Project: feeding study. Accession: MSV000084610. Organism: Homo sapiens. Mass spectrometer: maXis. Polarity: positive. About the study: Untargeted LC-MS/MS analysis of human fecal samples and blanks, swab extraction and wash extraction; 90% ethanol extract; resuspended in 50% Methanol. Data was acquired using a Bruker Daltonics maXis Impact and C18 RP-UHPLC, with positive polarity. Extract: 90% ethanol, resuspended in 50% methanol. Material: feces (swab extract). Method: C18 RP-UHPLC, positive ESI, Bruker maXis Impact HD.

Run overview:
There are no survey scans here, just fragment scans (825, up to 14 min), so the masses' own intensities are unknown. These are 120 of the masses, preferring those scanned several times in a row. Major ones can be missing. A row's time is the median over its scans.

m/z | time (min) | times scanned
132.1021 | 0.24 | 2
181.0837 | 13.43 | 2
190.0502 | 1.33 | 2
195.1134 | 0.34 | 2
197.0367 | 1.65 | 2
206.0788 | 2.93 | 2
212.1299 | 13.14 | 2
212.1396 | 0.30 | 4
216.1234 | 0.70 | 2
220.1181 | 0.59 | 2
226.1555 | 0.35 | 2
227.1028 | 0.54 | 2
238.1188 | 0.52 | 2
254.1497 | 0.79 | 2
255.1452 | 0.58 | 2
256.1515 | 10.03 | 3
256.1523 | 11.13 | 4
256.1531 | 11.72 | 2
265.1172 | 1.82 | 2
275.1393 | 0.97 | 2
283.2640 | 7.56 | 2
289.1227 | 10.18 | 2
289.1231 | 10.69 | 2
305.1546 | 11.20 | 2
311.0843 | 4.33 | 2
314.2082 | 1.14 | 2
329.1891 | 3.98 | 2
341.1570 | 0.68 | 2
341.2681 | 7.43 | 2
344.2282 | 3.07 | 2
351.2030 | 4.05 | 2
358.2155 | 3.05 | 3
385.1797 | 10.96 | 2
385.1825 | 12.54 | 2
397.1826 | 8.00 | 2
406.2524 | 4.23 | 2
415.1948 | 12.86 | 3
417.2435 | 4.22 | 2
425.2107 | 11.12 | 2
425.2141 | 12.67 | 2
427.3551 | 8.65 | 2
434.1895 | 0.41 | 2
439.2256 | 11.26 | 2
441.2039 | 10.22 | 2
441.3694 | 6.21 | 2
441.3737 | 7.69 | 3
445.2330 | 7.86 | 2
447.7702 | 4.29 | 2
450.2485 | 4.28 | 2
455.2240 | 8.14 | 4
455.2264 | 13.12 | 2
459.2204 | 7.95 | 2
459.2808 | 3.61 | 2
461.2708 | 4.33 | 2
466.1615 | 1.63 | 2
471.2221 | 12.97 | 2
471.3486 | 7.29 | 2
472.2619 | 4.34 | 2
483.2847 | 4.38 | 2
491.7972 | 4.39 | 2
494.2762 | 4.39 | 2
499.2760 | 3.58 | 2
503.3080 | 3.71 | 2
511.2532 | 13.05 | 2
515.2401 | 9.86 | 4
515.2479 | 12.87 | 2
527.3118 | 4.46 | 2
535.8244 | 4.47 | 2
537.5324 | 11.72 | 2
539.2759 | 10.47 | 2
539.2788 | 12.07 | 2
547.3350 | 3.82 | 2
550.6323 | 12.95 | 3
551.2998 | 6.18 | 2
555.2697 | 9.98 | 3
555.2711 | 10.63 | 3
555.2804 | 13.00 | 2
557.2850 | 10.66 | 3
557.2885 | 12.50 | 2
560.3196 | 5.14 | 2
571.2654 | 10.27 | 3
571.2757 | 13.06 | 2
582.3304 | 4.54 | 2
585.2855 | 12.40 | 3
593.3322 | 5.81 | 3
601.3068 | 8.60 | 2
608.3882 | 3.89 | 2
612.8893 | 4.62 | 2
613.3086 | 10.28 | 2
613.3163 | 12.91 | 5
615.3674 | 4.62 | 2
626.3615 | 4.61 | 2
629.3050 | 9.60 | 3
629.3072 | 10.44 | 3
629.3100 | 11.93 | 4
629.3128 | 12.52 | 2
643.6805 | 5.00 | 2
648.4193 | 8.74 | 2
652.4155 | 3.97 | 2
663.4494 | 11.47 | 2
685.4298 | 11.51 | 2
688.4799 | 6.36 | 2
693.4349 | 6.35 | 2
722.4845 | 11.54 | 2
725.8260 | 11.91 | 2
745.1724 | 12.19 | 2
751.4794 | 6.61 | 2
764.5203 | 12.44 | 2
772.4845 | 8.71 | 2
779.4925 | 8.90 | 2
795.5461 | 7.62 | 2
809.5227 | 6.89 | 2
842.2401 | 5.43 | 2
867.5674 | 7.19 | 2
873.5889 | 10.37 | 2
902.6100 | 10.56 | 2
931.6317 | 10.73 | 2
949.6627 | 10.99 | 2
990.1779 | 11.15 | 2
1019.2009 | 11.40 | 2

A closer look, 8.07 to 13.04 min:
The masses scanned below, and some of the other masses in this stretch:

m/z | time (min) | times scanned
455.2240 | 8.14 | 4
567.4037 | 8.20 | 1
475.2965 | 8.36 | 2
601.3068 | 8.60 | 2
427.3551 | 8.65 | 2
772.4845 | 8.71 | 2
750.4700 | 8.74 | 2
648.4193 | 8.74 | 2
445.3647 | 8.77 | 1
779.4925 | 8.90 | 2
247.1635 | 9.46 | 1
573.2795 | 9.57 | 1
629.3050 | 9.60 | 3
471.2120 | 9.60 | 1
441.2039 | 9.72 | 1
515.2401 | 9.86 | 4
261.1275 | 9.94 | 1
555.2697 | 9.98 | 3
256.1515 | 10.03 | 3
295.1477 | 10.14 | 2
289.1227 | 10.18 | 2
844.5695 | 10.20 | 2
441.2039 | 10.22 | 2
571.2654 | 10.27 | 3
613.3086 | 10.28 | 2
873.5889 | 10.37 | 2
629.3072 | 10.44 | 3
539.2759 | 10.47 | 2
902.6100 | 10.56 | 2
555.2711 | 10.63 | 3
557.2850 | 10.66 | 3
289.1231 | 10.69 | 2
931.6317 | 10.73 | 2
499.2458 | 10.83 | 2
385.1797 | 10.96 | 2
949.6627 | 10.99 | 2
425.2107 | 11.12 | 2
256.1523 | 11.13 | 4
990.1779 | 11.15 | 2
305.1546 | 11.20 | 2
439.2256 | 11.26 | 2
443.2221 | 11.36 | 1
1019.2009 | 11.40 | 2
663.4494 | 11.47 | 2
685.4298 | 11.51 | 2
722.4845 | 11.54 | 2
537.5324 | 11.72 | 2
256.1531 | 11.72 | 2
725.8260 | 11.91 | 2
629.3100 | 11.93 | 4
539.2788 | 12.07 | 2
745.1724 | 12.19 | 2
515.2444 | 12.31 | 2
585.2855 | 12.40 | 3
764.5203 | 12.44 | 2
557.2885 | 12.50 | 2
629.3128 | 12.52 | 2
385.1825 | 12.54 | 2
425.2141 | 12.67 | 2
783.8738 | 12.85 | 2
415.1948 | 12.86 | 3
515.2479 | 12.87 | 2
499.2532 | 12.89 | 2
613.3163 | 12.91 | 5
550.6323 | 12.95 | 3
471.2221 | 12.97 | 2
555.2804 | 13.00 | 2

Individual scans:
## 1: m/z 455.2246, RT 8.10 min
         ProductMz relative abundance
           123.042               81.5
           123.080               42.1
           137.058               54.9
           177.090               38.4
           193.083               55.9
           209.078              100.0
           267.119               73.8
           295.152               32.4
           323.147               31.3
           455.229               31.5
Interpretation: C21H36NaO9+; most likely C21H36O9 as [M+Na]+. No structure assigned. (p = 0.88).
Peaks: 123.042 C5H8NaO2+ | 123.080 C8H11O+ | 193.083 C9H14NaO3+ | 209.078 C9H14NaO4+ | 267.119 C12H20NaO5+ (loss of C9H16O4) | 323.147 C15H24NaO6+ (loss of C6H12O3) | 455.229 C21H36NaO9+ (precursor)

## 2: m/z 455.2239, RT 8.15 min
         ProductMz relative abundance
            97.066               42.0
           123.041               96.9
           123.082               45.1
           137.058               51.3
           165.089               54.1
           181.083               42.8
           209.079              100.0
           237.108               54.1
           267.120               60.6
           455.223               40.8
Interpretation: C21H36NaO9+; most likely C21H36O9 as [M+Na]+. No structure assigned. A better scan would help confirm this. (p = 0.78).
Peaks: 97.066 C6H9O+ | 123.041 C5H8NaO2+ | 123.082 C8H11O+ | 137.058 C6H10NaO2+ | 165.089 C8H14NaO2+ | 181.083 C8H14NaO3+ | 209.079 C9H14NaO4+ | 237.108 C11H18NaO4+ | 455.223 C21H36NaO9+ (precursor)

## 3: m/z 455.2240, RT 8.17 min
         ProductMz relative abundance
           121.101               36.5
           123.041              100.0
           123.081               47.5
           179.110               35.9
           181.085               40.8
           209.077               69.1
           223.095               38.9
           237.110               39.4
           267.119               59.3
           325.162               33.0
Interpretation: C21H36NaO9+; most likely C21H36O9 as [M+Na]+. No structure assigned. A better scan would help confirm this. (p = 0.82).
Peaks: 121.101 C9H13+ | 123.041 C5H8NaO2+ | 123.081 C8H11O+ | 209.077 C9H14NaO4+ | 237.110 C11H18NaO4+ | 267.119 C12H20NaO5+ (loss of C9H16O4)

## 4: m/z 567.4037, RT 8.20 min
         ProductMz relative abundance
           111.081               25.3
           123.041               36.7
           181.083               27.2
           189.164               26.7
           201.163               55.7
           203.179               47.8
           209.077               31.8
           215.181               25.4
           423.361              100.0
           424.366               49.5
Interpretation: Composition C36H55O5+; not identified further. (p = 1.00).
Peaks: 111.081 C7H11O+ | 189.164 C14H21+ | 201.163 C15H21+ | 203.179 C15H23+ | 215.181 C16H23+ | 423.361 C30H47O+ (loss of C6H8O4)

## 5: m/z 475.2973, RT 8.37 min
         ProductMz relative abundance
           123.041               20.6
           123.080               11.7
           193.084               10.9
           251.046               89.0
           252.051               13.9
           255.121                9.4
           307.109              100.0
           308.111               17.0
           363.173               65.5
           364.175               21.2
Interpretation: C28H44O4P+; most likely C28H43O4P as [M+H]+. No structure assigned. (p = 0.87).
Chance of each structure for C28H43O4P [M+H]+: bis(2,4-ditert-butylphenyl) hydrogen phosphate, CC(C)(C)c1ccc(OP(=O)(O)Oc2ccc(C(C)(C)C)cc2C(C)(C)C)c(C(C)(C)C)c1: 44% | bis(2,6-ditert-butylphenyl) hydrogen phosphate, CC(C)(C)c1cccc(C(C)(C)C)c1OP(=O)(O)Oc1c(C(C)(C)C)cccc1C(C)(C)C: 7% | bis(4-tert-butylphenyl) 2-ethylhexyl phosphate, CCCCC(CC)COP(=O)(Oc1ccc(C(C)(C)C)cc1)Oc1ccc(C(C)(C)C)cc1: 4% | CC(C)(C)CC(C)(C)c1ccc(OP(=O)(O)Oc2ccc(C(C)(C)CC(C)(C)C)cc2)cc1: 3% | other: 42%
Peaks: 123.080 C8H11O+ | 251.046 C12H12O4P+ | 307.109 C16H20O4P+ (loss of C12H24) | 363.173 C20H28O4P+ (loss of C8H16)

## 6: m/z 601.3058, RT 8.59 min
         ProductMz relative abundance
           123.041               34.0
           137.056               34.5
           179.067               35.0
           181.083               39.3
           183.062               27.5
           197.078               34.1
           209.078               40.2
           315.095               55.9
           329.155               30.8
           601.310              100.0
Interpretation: Ion formula probably C28H51NaO10P+. A better scan would help confirm this. (p = 0.76).
Peaks: 123.041 C5H8NaO2+ | 137.056 C6H10NaO2+ | 179.067 C8H12NaO3+ | 181.083 C8H14NaO3+ | 183.062 C7H12NaO4+ | 197.078 C8H14NaO4+ | 209.078 C9H14NaO4+ | 601.310 C28H51NaO10P+ (precursor)

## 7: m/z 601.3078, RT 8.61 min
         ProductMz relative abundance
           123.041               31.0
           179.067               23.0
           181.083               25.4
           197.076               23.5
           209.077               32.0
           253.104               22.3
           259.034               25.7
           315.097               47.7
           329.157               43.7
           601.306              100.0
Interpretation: C28H51NaO10P+; most likely C28H51O10P as [M+Na]+. No structure assigned. A better scan would help confirm this. (p = 0.73).
Peaks: 123.041 C5H8NaO2+ | 179.067 C8H12NaO3+ | 181.083 C8H14NaO3+ | 209.077 C9H14NaO4+ | 601.306 C28H51NaO10P+ (precursor)

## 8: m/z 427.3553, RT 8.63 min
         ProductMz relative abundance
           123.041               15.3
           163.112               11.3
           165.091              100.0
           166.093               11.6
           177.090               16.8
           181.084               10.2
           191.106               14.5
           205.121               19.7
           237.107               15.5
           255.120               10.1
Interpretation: Ion formula probably C29H47O2+. (p = 0.77). Class: Prenol lipids.
Chance of each structure for C29H46O2 [M+H]+: CC(C)=CCCC(C)=CCCC(C)CCCC1(C)CCc2c(C)c(O)c(C)c(C)c2O1: 9% | CC(C)=CCCC(C)CCCC(C)=CCCC1(C)CCc2c(C)c(O)c(C)c(C)c2O1 (in silico): 3% | other: 88%
Peaks: 163.112 C11H15O+ | 165.091 C10H13O2+ | 177.090 C11H13O2+ | 191.106 C12H15O2+ | 205.121 C13H17O2+

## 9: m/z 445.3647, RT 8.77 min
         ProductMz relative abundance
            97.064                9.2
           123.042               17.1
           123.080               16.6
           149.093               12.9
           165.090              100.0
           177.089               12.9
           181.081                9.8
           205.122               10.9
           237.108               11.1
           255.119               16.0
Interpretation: Composition C29H49O3+; not identified further. A better scan would help confirm this. (p = 0.91).
Peaks: 97.064 C6H9O+ | 123.080 C8H11O+ | 165.090 C10H13O2+ | 205.122 C13H17O2+

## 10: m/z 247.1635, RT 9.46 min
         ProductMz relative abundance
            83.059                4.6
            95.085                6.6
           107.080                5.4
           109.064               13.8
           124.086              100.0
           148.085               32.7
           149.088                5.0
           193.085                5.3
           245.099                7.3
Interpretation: Ion formula probably C12H19N6+. (p = 0.74).
Peaks: 83.059 C4H7N2+ (loss of C8H12N4) | 95.085 C7H11+ (loss of C5H8N6) | 124.086 C6H10N3+ (loss of C6H9N3) | 148.085 C8H10N3+ (loss of C4H9N3)

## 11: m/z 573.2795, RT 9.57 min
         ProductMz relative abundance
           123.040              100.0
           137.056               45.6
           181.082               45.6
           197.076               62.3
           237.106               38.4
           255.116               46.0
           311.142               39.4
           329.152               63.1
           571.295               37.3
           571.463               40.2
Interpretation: Formula C34H37FN2O5 ([M+H]+), rings plus double bonds: 17. No structure assigned.
Peaks: 123.040 C2H7N2O4+ | 137.056 C3H9N2O4+ | 181.082 C5H13N2O5+ | 197.076 C14H10F+

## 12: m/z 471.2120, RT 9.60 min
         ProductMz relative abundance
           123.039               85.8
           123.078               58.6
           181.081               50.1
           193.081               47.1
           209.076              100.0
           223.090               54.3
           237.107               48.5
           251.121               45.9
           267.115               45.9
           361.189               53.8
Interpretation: Formula: undetermined. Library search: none.

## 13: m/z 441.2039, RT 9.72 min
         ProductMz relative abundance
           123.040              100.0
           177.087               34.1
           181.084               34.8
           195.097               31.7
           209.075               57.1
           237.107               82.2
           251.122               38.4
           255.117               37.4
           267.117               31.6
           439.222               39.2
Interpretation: Formula candidates: C24H29N2O6+ 0.11. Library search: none.

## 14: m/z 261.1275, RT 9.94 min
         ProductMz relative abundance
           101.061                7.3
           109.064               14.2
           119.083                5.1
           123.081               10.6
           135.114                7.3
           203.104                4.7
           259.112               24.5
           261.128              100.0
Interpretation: Formula candidates: C11H21N2O3S+ 0.66. The first would be C11H20N2O3S as [M+H]+. Assuming C11H21N2O3S+: assigned ions: 135.114 C5H15N2O2+, 123.081 C8H11O+, 119.083 C4H11N2O2+, 109.064 C7H9O+, 101.061 C5H9O2+. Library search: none.

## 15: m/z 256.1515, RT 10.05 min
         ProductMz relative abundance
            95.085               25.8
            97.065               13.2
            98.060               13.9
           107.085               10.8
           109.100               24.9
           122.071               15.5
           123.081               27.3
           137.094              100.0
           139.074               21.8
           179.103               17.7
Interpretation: Composition C13H22NO4+; not identified further. (p = 0.97).
Peaks: 95.085 C7H11+ (loss of C6H11NO4) | 97.065 C6H9O+ (loss of C7H13NO3) | 98.060 C5H8NO+ (loss of C8H14O3) | 107.085 C8H11+ (loss of C5H11NO4) | 109.100 C8H13+ (loss of C5H9NO4) | 123.081 C8H11O+ (loss of C5H11NO3) | 139.074 C8H11O2+ (loss of C5H11NO2)

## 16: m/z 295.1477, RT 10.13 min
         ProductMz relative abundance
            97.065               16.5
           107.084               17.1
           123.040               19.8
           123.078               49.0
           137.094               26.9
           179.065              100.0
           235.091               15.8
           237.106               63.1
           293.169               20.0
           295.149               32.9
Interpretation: Formula: undetermined. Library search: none.

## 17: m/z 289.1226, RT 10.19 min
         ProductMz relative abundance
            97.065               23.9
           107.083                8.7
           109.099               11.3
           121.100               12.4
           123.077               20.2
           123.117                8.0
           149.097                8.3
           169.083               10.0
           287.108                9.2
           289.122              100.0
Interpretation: Formula: undetermined. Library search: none.

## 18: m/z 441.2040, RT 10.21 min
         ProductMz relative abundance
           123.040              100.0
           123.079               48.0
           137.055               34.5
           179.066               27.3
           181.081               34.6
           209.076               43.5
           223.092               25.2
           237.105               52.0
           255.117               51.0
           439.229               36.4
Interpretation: Formula: undetermined. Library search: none.

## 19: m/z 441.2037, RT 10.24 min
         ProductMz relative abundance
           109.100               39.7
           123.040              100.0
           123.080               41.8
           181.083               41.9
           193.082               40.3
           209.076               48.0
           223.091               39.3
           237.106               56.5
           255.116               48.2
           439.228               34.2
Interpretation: Formula candidates: C24H29N2O6+ 0.13. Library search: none.

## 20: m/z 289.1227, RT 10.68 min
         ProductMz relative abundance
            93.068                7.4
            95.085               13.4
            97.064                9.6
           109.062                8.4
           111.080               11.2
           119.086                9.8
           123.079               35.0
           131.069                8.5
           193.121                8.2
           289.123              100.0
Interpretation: Formula: undetermined. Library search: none.

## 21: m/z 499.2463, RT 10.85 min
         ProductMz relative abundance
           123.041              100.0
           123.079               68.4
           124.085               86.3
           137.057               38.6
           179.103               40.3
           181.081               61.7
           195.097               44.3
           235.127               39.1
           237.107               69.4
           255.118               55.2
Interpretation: Ion formula probably C23H40NaO10+. (p = 0.56).
Peaks: 123.041 C5H8NaO2+ | 137.057 C6H10NaO2+ | 179.103 C9H16NaO2+

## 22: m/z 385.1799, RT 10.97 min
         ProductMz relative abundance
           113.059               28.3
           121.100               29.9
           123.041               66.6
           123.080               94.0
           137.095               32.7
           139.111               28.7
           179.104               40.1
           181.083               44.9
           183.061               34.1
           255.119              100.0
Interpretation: Formula candidates: C18H29N2O5S+ 0.10. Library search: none.

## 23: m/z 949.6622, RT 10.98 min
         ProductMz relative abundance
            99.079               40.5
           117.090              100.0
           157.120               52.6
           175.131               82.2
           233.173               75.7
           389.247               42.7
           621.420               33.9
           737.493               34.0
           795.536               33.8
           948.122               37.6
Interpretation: Formula: undetermined. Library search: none.

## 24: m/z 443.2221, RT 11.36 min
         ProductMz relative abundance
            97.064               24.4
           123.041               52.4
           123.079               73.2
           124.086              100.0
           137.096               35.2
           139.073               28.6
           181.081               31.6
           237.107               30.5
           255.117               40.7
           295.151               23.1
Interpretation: Ion formula probably C24H31N2O6+. This spectrum alone may not be enough to confirm it. (p = 0.69).
Peaks: 97.064 C6H9O+ | 123.041 C2H7N2O4+ | 137.096 C9H13O+ | 139.073 C3H11N2O4+ | 181.081 C5H13N2O5+ | 237.107 C8H17N2O6+ | 295.151 C23H19+

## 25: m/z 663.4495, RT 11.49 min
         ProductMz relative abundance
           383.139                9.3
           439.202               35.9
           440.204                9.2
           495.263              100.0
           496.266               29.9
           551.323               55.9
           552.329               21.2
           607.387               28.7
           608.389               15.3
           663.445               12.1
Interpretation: Ion formula probably C42H64O4P+. A better scan would help confirm this. (p = 0.58).
Peaks: 383.139 C22H24O4P+ | 439.202 C26H32O4P+ | 495.263 C30H40O4P+ (loss of C12H24) | 551.323 C34H48O4P+ (loss of C8H16) | 607.387 C38H56O4P+ (loss of C4H8)

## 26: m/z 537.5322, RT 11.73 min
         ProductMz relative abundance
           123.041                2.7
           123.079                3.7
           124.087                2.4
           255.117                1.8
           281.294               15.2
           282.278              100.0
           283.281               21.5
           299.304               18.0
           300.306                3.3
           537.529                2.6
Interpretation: [M+H]+ of C34H68N2O2; a weak lead is N-[2-(hexadecanoylamino)ethyl]hexadecanamide, CCCCCCCCCCCCCCCC(=O)NCCNC(=O)CCCCCCCCCCCCCCC or something close to it. (p = 0.67). Class: Fatty Acyls.
Peaks: 281.294 C18H37N2+ | 282.278 C18H36NO+ | 299.304 C18H39N2O+

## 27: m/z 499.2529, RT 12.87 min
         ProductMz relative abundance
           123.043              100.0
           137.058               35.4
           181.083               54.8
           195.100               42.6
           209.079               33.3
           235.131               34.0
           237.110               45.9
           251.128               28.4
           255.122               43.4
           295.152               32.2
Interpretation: Formula candidates: C23H40NaO10+ 0.11. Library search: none.

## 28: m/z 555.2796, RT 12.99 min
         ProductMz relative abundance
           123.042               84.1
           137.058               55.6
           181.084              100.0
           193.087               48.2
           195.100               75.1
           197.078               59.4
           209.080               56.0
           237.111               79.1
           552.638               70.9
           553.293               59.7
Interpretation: Formula candidates: C26H44NaO11+ 0.09. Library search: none.

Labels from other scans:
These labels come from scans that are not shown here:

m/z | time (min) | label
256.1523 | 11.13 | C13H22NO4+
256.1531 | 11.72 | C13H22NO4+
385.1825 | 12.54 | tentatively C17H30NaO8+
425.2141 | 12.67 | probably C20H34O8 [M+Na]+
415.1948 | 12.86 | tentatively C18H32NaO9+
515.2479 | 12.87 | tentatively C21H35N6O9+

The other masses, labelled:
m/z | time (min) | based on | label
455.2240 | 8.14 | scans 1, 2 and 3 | probably C21H36O9 [M+Na]+
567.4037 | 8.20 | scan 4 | C36H55O5+
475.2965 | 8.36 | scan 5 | probably C28H43O4P [M+H]+
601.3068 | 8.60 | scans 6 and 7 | probably C28H51O10P [M+Na]+
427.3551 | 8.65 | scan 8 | tentatively C29H47O2+
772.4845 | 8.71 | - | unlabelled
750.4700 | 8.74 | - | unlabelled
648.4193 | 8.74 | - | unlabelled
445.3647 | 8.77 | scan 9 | probably C29H49O3+
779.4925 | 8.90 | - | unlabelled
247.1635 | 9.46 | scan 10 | tentatively C12H19N6+
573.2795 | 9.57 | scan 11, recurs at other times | probably C34H37FN2O5 [M+H]+ (perhaps background, or a peak's tail)
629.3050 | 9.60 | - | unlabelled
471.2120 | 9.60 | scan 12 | unlabelled
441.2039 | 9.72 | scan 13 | unlabelled
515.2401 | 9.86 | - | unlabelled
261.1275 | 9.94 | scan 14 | unlabelled
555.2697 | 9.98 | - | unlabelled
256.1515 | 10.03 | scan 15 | C13H22NO4+
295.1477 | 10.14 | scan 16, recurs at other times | unlabelled (perhaps background, or a peak's tail)
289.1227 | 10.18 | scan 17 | unlabelled
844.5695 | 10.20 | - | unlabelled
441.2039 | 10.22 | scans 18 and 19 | unlabelled
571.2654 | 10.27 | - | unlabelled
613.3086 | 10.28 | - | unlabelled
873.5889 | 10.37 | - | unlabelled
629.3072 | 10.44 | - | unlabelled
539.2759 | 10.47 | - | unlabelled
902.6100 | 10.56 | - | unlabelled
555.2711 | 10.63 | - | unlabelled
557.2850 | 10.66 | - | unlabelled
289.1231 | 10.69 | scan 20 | unlabelled
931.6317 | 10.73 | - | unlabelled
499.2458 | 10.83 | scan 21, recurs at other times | tentatively C23H40NaO10+ (perhaps background, or a peak's tail)
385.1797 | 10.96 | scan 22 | unlabelled
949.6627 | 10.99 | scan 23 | unlabelled
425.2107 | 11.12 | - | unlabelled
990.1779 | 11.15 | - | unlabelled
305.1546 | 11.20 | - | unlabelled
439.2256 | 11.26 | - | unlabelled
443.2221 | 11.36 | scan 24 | tentatively C24H31N2O6+
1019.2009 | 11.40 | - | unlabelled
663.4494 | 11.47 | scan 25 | tentatively C42H64O4P+
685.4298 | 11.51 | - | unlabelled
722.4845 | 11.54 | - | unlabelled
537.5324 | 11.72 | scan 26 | tentatively N-[2-(hexadecanoylamino)ethyl]hexadecanamide or an isomer, C34H68N2O2 [M+H]+, usually a lab contaminant
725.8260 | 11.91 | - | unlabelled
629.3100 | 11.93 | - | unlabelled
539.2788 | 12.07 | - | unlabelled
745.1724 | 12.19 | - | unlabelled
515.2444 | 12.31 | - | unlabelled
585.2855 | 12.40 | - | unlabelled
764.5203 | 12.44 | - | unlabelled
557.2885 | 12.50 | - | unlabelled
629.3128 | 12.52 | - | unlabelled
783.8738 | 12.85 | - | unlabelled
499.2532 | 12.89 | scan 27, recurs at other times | unlabelled (perhaps background, or a peak's tail)
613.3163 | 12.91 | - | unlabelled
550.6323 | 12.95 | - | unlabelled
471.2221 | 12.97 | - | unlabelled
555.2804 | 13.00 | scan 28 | unlabelled